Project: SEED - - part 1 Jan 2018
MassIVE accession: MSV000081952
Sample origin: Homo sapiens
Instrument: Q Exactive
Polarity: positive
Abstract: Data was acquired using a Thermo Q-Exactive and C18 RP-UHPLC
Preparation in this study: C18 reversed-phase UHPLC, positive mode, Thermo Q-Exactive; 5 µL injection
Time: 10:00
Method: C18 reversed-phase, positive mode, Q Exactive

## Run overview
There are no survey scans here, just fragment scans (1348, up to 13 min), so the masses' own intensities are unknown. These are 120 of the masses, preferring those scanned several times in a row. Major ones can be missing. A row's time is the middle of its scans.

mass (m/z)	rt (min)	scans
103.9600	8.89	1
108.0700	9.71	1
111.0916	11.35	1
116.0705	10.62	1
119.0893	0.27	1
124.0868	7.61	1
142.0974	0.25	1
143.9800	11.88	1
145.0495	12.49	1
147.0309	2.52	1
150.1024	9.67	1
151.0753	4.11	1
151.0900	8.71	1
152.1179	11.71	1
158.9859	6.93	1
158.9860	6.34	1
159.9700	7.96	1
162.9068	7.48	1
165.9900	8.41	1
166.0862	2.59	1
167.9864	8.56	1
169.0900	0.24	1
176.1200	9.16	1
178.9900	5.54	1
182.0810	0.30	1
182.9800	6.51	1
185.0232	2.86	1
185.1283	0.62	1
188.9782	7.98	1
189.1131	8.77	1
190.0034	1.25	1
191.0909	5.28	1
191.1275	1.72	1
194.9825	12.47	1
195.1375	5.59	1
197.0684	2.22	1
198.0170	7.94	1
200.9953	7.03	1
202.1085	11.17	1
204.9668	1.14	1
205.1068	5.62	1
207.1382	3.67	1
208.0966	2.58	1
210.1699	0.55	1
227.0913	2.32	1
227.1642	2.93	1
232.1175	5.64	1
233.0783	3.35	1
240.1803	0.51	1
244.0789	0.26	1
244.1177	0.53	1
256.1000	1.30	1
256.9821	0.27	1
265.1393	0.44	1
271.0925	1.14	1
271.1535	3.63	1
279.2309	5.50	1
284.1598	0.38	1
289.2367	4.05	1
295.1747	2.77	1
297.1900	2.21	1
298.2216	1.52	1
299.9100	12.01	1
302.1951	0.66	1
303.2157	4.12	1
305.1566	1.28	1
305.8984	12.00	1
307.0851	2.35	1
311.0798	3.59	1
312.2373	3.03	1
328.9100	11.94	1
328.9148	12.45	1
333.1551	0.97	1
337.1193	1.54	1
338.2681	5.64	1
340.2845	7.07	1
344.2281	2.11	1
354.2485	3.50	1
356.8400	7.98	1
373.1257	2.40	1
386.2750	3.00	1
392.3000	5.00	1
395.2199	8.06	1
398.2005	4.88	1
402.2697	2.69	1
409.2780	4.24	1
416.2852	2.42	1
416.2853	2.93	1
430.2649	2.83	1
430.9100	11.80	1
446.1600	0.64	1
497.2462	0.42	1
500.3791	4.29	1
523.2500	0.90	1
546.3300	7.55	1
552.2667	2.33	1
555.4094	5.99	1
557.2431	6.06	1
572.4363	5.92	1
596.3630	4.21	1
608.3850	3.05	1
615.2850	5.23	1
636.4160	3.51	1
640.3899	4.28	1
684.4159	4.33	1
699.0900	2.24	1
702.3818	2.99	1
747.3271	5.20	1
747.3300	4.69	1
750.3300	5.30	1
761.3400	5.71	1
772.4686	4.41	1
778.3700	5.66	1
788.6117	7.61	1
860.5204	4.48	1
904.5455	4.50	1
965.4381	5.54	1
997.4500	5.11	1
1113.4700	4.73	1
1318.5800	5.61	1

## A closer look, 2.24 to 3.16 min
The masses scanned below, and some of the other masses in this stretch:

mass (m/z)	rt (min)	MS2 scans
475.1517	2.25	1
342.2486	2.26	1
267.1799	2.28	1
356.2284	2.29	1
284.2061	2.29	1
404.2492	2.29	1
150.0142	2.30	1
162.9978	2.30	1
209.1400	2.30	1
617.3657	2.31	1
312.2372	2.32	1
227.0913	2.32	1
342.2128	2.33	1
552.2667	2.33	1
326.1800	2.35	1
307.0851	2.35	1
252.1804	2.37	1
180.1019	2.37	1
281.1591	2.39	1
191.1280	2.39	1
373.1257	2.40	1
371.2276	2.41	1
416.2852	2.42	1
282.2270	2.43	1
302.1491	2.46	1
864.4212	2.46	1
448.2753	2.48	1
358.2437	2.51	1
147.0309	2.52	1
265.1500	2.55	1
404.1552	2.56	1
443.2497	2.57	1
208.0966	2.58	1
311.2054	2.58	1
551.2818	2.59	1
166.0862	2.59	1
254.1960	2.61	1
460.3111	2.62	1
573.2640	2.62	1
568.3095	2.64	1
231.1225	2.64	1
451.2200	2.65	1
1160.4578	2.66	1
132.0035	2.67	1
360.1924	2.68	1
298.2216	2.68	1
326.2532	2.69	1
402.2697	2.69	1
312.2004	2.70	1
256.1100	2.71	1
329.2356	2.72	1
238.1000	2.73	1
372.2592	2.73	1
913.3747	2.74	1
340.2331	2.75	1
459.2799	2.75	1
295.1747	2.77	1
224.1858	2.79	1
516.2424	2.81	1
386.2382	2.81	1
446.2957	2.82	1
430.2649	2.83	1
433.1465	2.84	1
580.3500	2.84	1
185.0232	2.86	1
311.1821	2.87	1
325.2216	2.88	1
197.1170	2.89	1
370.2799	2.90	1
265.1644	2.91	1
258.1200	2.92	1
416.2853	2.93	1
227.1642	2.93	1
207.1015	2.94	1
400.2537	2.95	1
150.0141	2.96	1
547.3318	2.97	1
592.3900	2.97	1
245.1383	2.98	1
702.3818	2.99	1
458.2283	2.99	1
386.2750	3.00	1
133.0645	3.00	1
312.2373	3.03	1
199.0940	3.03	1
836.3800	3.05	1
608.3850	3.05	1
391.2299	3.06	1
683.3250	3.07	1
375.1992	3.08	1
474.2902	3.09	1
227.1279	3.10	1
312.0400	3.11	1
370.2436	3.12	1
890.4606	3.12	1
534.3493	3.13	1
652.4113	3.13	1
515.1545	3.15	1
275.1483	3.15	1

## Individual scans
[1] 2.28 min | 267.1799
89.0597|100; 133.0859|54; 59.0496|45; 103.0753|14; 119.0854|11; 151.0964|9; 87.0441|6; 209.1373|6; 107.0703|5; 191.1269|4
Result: Composition C12H27O6+; not identified further. Confidence 1.00. Likely class: Organooxygen compounds.

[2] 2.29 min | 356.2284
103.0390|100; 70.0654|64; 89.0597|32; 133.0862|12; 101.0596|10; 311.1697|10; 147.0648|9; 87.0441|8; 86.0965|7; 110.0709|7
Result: Composition C15H34NO8+; not identified further. Confidence 0.93.

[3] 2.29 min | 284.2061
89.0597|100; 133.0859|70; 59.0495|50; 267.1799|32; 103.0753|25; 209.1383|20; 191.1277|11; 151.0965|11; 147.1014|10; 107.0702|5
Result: Ion C12H30NO6+, likely [M+NH4]+ of C12H26O6; structure open. Confidence 1.00.
Chance of each structure for C12H26O6 [M+NH4]+: CC(CO)OCC(C)OCCOCCOCCO (in silico) 0.05; CC(O)COC(C)COCCOCCOCCO (in silico) 0.05; COCCOCCOCCOCCOC(C)CO 0.03; not listed 0.87

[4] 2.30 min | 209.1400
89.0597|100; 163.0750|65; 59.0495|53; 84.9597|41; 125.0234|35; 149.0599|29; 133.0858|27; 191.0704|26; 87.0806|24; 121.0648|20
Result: Low-mass fragments fit 133.0858 C6H13O3+, 89.0597 C4H9O2+, 87.0806 C5H11O+, 59.0495 C3H7O+. Possible markers: 133.0858 (polyethylene glycol unit), 89.0597 (polyethylene glycol unit).

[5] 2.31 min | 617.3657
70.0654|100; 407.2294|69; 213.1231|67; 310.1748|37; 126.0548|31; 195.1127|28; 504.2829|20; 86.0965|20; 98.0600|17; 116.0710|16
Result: Ion C31H49N6O7+, likely [M+H]+ of C31H48N6O7; structure open. Confidence 0.99.
Chance of each structure for C31H48N6O7 [M+H]+: CC(C)CC(N)C(=O)N1CCCC1C(=O)N1CCCC1C(=O)N1CCCC1C(=O)N1CCCC1C(=O)N1CCCC1C(=O)O 0.23; CCC(C)C(N)C(=O)N1CCCC1C(=O)N1CCCC1C(=O)N1CCCC1C(=O)N1CCCC1C(=O)N1CCCC1C(=O)O (in silico) 0.12; not listed 0.65

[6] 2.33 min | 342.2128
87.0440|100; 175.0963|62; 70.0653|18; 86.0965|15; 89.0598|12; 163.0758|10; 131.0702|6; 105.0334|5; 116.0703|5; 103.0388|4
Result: Ion C14H32NO8+, likely [M+NH4]+ of C14H28O8; structure open. Confidence 0.94.
Chance of each structure for C14H28O8 [M+NH4]+: formylmethyl hexaethylene glycol, O=CCOCCOCCOCCOCCOCCOCCO 0.19; O=C(O)CCCOCCOCCOCCOCCOCCO (in silico) 0.04; 1,4,7,10,13,16-hexaoxacycloicosane-18,19-diol, OC1COCCOCCOCCOCCOCCOCC1O 0.04; not listed 0.73

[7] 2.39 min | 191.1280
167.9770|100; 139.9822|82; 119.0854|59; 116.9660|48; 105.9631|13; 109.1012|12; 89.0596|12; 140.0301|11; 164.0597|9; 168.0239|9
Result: Best ion formula, uncertain: C9H19O4+. This ion alone may not settle the call. Much of the strong signal is not assigned to this ion.

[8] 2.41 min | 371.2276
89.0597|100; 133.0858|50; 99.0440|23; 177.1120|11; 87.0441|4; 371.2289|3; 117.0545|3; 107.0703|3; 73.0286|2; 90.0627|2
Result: C16H34O9, seen as [M+H]+; assigned to Octaethylene glycol, OCCOCCOCCOCCOCCOCCOCCOCCO. Confidence 0.91.
Chance of each structure for C16H34O9 [M+H]+: Octaethylene glycol, OCCOCCOCCOCCOCCOCCOCCOCCO 0.91; not listed 0.09

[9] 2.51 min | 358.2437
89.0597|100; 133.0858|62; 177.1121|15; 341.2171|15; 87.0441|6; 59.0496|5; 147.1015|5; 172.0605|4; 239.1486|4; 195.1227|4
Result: Ion C15H36NO8+, likely [M+NH4]+ of C15H32O8; structure open. Confidence 1.00.

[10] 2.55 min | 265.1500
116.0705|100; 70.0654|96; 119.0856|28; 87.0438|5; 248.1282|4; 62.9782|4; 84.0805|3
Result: Ranked ion formulas (unconfirmed): C9H21N4O5+ 0.70. The first would be C9H20N4O5 as [M+H]+. Low-mass fragments fit 116.0705 C5H10NO2+, 70.0654 C4H8N+. Possible markers: 70.0654 (proline immonium).

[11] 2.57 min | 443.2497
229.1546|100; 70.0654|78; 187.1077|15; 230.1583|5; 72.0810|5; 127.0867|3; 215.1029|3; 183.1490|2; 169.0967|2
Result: Ion C20H35N4O7+, likely [M+H]+ of C20H34N4O7; structure open. Confidence 1.00.
Chance of each structure for C20H34N4O7 [M+H]+: CC(C)CC(NC(=O)C1CCCN1C(=O)C(NC(=O)C(N)CC(=O)O)C(C)C)C(=O)O (in silico) 0.07; CCC(C)C(NC(=O)C1CCCN1C(=O)C(NC(=O)C(N)CC(=O)O)C(C)C)C(=O)O (in silico) 0.04; not listed 0.89

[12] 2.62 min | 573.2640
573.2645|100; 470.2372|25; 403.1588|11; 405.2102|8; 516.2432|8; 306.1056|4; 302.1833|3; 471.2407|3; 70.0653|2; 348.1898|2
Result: Ion C25H38N6NaO8+, likely [M+Na]+ of C25H38N6O8; structure open. Confidence 0.99.

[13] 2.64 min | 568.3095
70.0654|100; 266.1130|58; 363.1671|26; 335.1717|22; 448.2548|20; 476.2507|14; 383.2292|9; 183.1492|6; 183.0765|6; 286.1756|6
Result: Comes out with scan 12, and the two masses fit one molecule, C25H38N6O8, as [M+Na]+ there and [M+NH4]+ here. That would make the ion C25H42N7O8+.

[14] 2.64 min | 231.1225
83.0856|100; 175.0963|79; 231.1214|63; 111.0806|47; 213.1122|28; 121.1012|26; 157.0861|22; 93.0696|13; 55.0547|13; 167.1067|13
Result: Composition C11H19O5+; not identified further. Confidence 0.99.
Chance of each structure for C11H18O5 [M+H]+: 8-(oxiran-2-ylmethoxy)-8-oxooctanoic acid, O=C(O)CCCCCCC(=O)OCC1CO1 0.24; O=C1CCCCCCC(=O)OC(CO)CO1 (in silico) 0.03; not listed 0.73

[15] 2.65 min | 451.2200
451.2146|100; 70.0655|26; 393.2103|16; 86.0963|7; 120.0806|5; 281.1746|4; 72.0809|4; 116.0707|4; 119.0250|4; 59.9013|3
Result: Low-mass fragments fit 120.0806 C8H10N+, 116.0707 C5H10NO2+, 86.0963 C5H12N+, 72.0809 C4H10N+, 70.0655 C4H8N+. Possible markers: 120.0806 (phenylalanine immonium), 86.0963 (leucine or isoleucine immonium), 70.0655 (proline immonium).

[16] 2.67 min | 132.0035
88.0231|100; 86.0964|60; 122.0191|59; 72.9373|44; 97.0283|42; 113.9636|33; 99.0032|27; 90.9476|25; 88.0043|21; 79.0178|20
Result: Not annotated.

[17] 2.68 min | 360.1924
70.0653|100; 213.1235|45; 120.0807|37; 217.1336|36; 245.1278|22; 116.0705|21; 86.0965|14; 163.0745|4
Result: [M+H]+ of C19H25N3O4; probably Phe-Pro-Pro, NC(Cc1ccccc1)C(=O)N1CCCC1C(=O)N1CCCC1C(=O)O or a near isomer. Confidence 0.74. Likely class: Polypeptides.

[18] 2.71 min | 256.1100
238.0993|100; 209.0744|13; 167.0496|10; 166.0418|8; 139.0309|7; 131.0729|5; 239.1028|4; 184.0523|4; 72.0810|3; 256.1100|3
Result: Putatively Radafaxine (C13H18ClNO2, [M+H]+): CC1NC(C)(C)COC1(O)c1cccc(Cl)c1 Ambiguous: hydroxybupropion (CC(NC(C)(C)CO)C(=O)c1cccc(Cl)c1) fits too.

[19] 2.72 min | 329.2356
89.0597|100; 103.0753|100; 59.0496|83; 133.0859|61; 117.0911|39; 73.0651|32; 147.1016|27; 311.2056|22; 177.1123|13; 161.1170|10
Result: Low-mass fragments fit 117.0911 C6H13O2+, 103.0753 C5H11O2+, 89.0597 C4H9O2+, 73.0651 C4H9O+, 59.0496 C3H7O+. Possible markers: 89.0597 (polyethylene glycol unit).

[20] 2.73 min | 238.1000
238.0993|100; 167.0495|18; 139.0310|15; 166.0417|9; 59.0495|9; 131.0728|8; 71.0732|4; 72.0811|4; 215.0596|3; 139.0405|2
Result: Elutes with scan 18, and the two masses fit one molecule, C13H18ClNO2, as [M+H]+ there and [M+H-H2O]+ here. That would make the ion C13H17ClNO+.

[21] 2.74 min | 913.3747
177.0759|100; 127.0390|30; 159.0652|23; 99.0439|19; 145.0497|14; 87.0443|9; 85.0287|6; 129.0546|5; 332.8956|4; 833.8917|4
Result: Low-mass fragments fit 129.0546 C6H9O3+, 127.0390 C6H7O3+, 87.0443 C4H7O2+, 85.0287 C4H5O2+.

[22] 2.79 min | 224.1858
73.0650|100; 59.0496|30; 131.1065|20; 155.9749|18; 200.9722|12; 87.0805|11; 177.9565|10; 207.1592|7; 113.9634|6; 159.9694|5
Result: Ion C10H26NO4+, likely [M+NH4]+ of C10H22O4; structure open. Confidence 0.99.
Chance of each structure for C10H22O4 [M+NH4]+: COCC(C)OCC(C)OCC(C)O 0.10; 3-[3-(3-methoxypropoxy)propoxy]propan-1-ol, COCCCOCCCOCCCO 0.09; not listed 0.81

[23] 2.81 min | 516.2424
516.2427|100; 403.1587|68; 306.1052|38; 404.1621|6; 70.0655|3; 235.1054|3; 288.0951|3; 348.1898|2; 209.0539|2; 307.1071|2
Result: Ion C23H35N5NaO7+, likely [M+Na]+ of C23H35N5O7; structure open. Confidence 0.99.

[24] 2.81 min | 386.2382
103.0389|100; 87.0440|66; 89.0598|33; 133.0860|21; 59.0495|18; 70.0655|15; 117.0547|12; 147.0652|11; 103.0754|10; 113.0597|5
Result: Ion C16H36NO9+, likely [M+NH4]+ of C16H32O9; structure open. Confidence 0.97.
Chance of each structure for C16H32O9 [M+NH4]+: COCCOCCOCCOCCOCCOCCOCC(=O)OC 0.50; COCCOCCOCCOCCOCCOCCOCCC(=O)O 0.08; not listed 0.42

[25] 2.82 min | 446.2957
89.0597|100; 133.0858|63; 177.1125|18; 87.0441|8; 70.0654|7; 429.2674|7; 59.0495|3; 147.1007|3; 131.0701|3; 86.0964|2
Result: Ion C19H44NO10+, likely [M+NH4]+ of C19H40O10; structure open. Confidence 0.99. Likely class: Organooxygen compounds.

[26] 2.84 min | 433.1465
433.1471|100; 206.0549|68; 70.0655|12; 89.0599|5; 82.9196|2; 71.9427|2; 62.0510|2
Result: Low-mass fragments fit 89.0599 C4H9O2+, 70.0655 C4H8N+. Possible markers: 70.0655 (proline immonium).

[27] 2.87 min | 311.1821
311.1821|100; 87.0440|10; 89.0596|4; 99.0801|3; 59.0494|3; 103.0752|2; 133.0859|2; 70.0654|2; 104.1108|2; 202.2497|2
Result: Low-mass fragments fit 133.0859 C6H13O3+, 89.0596 C4H9O2+, 87.0440 C4H7O2+, 70.0654 C4H8N+, 59.0494 C3H7O+. Possible markers: 133.0859 (polyethylene glycol unit), 89.0596 (polyethylene glycol unit), 70.0654 (proline immonium).

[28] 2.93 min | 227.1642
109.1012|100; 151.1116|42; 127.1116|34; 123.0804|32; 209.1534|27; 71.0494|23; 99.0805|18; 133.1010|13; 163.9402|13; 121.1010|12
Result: Composition C13H23O3+; not identified further. Confidence 1.00.

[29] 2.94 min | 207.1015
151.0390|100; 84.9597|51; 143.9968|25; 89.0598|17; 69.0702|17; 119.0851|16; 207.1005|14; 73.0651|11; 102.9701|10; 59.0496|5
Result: Ion C12H15O3+, likely [M+H]+ of C12H14O3; structure open. Confidence 0.73.

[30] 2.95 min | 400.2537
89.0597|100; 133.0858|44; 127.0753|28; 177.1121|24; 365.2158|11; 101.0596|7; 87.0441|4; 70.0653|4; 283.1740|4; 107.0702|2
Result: Ion C17H38NO9+, likely [M+NH4]+ of C17H34O9; structure open. Confidence 0.96.

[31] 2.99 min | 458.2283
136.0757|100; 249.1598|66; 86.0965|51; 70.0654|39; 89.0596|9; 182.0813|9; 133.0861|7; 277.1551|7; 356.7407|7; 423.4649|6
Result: Ion C24H32N3O6+, likely [M+H]+ of C24H31N3O6; structure open. Confidence 0.95.
Chance of each structure for C24H31N3O6 [M+H]+: Tyr-Tyr-Leu, CC(C)CC(NC(=O)C(Cc1ccc(O)cc1)NC(=O)C(N)Cc1ccc(O)cc1)C(=O)O 0.06; Tyr-Leu-Tyr, CC(C)CC(NC(=O)C(N)Cc1ccc(O)cc1)C(=O)NC(Cc1ccc(O)cc1)C(=O)O 0.04; Tyr-Tyr-Ile, CCC(C)C(NC(=O)C(Cc1ccc(O)cc1)NC(=O)C(N)Cc1ccc(O)cc1)C(=O)O 0.03; not listed 0.87

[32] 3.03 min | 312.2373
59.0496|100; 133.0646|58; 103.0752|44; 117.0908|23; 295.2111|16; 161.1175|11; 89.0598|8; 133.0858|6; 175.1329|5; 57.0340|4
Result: Ion C14H34NO6+, likely [M+NH4]+ of C14H30O6; structure open. Confidence 0.90.
Chance of each structure for C14H30O6 [M+NH4]+: COCCOCCCOCCCOCCOCCOC (in silico) 0.20; not listed 0.80

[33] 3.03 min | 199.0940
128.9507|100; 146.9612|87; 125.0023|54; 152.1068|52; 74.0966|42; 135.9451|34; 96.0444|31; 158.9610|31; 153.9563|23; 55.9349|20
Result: Composition C8H16NaO4+; not identified further. This ion alone may not settle the call. Much of the strong signal is not assigned to this ion.

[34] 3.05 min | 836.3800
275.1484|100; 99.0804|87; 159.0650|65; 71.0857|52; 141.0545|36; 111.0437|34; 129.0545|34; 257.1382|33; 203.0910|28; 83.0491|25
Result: Low-mass fragments fit 141.0545 C7H9O3+, 129.0545 C6H9O3+, 99.0804 C6H11O+, 83.0491 C5H7O+, 71.0857 C5H11+.

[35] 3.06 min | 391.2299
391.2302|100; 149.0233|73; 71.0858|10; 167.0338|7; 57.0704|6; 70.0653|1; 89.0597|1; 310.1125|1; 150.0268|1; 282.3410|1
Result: Composition C17H36NaO8+; not identified further. This ion alone may not settle the call.

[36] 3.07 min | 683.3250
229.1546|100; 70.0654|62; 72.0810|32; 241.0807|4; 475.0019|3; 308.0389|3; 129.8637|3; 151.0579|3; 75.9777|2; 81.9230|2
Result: Ion C30H47N6O12+, likely [M+H]+ of C30H46N6O12; structure open. Confidence 0.85.

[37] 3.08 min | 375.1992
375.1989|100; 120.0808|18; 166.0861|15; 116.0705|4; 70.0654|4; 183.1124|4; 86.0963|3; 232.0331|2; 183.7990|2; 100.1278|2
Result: Low-mass fragments fit 120.0808 C8H10N+, 116.0705 C5H10NO2+, 86.0963 C5H12N+, 70.0654 C4H8N+. Possible markers: 120.0808 (phenylalanine immonium), 70.0654 (proline immonium).

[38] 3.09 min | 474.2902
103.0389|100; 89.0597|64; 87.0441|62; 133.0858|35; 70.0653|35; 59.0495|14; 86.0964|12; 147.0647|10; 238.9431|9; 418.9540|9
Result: Composition C20H44NO11+; not identified further. Confidence 0.96.

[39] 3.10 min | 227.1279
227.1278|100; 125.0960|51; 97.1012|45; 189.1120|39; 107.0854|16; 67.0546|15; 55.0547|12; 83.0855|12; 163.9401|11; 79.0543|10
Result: Composition C12H19O4+; not identified further. Confidence 1.00.

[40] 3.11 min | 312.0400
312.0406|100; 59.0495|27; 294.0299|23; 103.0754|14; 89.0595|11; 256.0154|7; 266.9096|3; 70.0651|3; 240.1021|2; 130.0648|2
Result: Precursor loses H2O to 294.0299. Low-mass fragments fit 130.0648 C9H8N+, 103.0754 C5H11O2+, 89.0595 C4H9O2+, 70.0651 C4H8N+, 59.0495 C3H7O+. Possible markers: 89.0595 (polyethylene glycol unit).

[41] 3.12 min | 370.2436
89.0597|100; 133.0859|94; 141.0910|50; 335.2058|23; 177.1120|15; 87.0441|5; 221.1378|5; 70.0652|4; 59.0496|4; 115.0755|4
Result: Ion C16H36NO8+, likely [M+NH4]+ of C16H32O8; structure open. Confidence 0.99.
Chance of each structure for C16H32O8 [M+NH4]+: 1,4,7,10,13,16,19,22-octaoxacyclotetracosane, C1COCCOCCOCCOCCOCCOCCOCCO1 0.12; OC1CCOCCOCCOCCOCCOCCOCCOC1 (in silico) 0.06; 9,19-dimethyl-1,4,7,11,14,17-hexaoxacycloicosane-9,19-diol, CC1(O)COCCOCCOCC(C)(O)COCCOCCOC1 0.06; not listed 0.76

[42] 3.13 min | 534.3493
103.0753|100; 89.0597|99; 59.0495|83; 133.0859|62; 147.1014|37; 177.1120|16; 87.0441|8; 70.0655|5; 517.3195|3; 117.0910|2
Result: [M+NH4]+ of C23H48O12, probably COCCOCCOCCOCCOCCOCCOCCOCCOCCOCCOCCO. Confidence 0.72.
Chance of each structure for C23H48O12 [M+NH4]+: COCCOCCOCCOCCOCCOCCOCCOCCOCCOCCOCCO 0.72; not listed 0.28

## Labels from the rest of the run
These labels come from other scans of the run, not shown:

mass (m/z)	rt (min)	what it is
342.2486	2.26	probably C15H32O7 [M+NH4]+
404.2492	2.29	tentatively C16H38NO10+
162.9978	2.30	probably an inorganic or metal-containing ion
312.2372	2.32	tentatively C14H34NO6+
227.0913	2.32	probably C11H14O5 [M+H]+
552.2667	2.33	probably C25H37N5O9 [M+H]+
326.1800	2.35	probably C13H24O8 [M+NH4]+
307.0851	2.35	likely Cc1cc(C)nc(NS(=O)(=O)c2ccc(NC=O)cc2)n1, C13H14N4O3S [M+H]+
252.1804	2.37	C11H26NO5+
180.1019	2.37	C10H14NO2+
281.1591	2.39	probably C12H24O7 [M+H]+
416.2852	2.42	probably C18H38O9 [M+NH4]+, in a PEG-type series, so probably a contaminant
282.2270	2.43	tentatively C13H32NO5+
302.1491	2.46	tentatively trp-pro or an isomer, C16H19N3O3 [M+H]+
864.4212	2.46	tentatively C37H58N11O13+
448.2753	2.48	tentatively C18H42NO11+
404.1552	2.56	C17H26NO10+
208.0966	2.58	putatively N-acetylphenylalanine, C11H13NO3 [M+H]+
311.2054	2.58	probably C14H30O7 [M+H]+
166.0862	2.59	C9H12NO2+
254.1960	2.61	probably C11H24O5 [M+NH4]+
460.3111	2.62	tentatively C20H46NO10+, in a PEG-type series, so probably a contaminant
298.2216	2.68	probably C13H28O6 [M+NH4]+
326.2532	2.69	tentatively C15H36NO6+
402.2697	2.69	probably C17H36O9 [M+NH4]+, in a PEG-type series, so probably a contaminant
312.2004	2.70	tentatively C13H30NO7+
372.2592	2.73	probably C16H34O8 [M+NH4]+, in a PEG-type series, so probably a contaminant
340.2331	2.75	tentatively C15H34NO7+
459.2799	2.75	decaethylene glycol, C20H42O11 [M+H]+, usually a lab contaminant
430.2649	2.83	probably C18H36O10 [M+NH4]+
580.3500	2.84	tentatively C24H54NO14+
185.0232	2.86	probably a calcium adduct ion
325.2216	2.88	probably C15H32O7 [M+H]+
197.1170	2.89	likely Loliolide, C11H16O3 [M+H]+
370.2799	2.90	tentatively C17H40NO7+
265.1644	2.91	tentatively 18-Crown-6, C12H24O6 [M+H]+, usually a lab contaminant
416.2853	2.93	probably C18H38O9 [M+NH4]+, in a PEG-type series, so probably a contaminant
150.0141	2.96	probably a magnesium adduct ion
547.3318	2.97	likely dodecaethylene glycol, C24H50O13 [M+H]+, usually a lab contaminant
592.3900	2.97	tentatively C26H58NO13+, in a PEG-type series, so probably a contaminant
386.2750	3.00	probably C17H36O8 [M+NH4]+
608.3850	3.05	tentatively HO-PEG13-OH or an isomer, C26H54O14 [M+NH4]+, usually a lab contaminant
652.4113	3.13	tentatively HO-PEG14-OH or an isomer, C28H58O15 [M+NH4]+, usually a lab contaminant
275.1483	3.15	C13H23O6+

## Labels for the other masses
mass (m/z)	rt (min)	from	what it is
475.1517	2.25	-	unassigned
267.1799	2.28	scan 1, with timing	probably [M+H]+ of the molecule that gives 284.2061 (C12H26O6)
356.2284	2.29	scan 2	C15H34NO8+
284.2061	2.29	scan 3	probably C12H26O6 [M+NH4]+
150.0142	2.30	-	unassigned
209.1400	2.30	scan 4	unassigned
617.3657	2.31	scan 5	probably C31H48N6O7 [M+H]+
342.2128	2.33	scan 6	probably C14H28O8 [M+NH4]+
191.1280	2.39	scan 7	tentatively C9H19O4+ (the spectrum may be mixed)
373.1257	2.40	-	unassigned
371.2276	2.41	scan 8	Octaethylene glycol, C16H34O9 [M+H]+, usually a lab contaminant
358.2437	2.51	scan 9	probably C15H32O8 [M+NH4]+, in a PEG-type series, so probably a contaminant
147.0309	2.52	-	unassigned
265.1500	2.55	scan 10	unassigned
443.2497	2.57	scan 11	probably C20H34N4O7 [M+H]+
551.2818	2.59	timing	probably [M+H]+ of the molecule that gives 573.2640 (C25H38N6O8)
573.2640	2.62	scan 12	probably C25H38N6O8 [M+Na]+
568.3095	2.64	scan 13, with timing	probably [M+NH4]+ of the molecule that gives 573.2640 (C25H38N6O8)
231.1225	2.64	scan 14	C11H19O5+
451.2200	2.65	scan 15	unassigned
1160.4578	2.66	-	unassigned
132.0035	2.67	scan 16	unassigned
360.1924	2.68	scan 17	likely Phe-Pro-Pro or an isomer, C19H25N3O4 [M+H]+
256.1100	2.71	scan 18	putatively Radafaxine or an isomer, C13H18ClNO2 [M+H]+
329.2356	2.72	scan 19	unassigned
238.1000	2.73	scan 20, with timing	probably [M+H-H2O]+ of the molecule that gives 256.1100 (putatively Radafaxine or an isomer)
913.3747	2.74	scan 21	unassigned
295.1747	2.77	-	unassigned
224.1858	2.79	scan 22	probably C10H22O4 [M+NH4]+
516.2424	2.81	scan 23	probably C23H35N5O7 [M+Na]+
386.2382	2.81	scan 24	probably C16H32O9 [M+NH4]+
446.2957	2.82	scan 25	probably C19H40O10 [M+NH4]+, in a PEG-type series, so probably a contaminant
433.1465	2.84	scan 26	unassigned
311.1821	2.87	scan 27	unassigned
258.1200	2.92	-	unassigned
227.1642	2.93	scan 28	C13H23O3+
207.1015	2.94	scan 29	probably C12H14O3 [M+H]+
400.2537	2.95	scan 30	probably C17H34O9 [M+NH4]+
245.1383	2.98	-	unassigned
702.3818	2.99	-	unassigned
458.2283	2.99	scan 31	probably C24H31N3O6 [M+H]+
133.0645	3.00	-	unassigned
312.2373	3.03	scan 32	probably C14H30O6 [M+NH4]+
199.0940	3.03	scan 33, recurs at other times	probably C8H16NaO4+ (the spectrum may be mixed) (perhaps background, or a peak's tail)
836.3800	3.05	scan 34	unassigned
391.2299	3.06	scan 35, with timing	probably [M+Na]+ of the molecule that gives 386.2750 (C17H36O8)
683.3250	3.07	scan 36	probably C30H46N6O12 [M+H]+
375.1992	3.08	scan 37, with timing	probably [M+Na]+ of the molecule that gives 370.2436 (C16H32O8)
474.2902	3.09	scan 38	C20H44NO11+
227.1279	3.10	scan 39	C12H19O4+
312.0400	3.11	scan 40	unassigned
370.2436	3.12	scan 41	probably C16H32O8 [M+NH4]+
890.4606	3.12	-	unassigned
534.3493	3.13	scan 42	likely COCCOCCOCCOCCOCCOCCOCCOCCOCCOCCOCCO, C23H48O12 [M+NH4]+, usually a lab contaminant
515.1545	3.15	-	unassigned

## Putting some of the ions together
- At 2.29 min, 2 masses probably come from one molecule, C12H26O6: 284.2061 [M+NH4]+ and 267.1799 [M+H]+.
- At 2.62 min, 3 masses probably come from one molecule, C25H38N6O8: 573.2640 [M+Na]+, 551.2818 [M+H]+ and 568.3095 [M+NH4]+.
- At 2.71 min, 2 masses probably come from one molecule, putatively Radafaxine or an isomer (C13H18ClNO2): 256.1100 [M+H]+ and 238.1000 [M+H-H2O]+.
- At 3.00 min, 2 masses probably come from one molecule, C17H36O8: 386.2750 [M+NH4]+ and 391.2299 [M+Na]+.
- At 3.12 min, 2 masses probably come from one molecule, C16H32O8: 370.2436 [M+NH4]+ and 375.1992 [M+Na]+.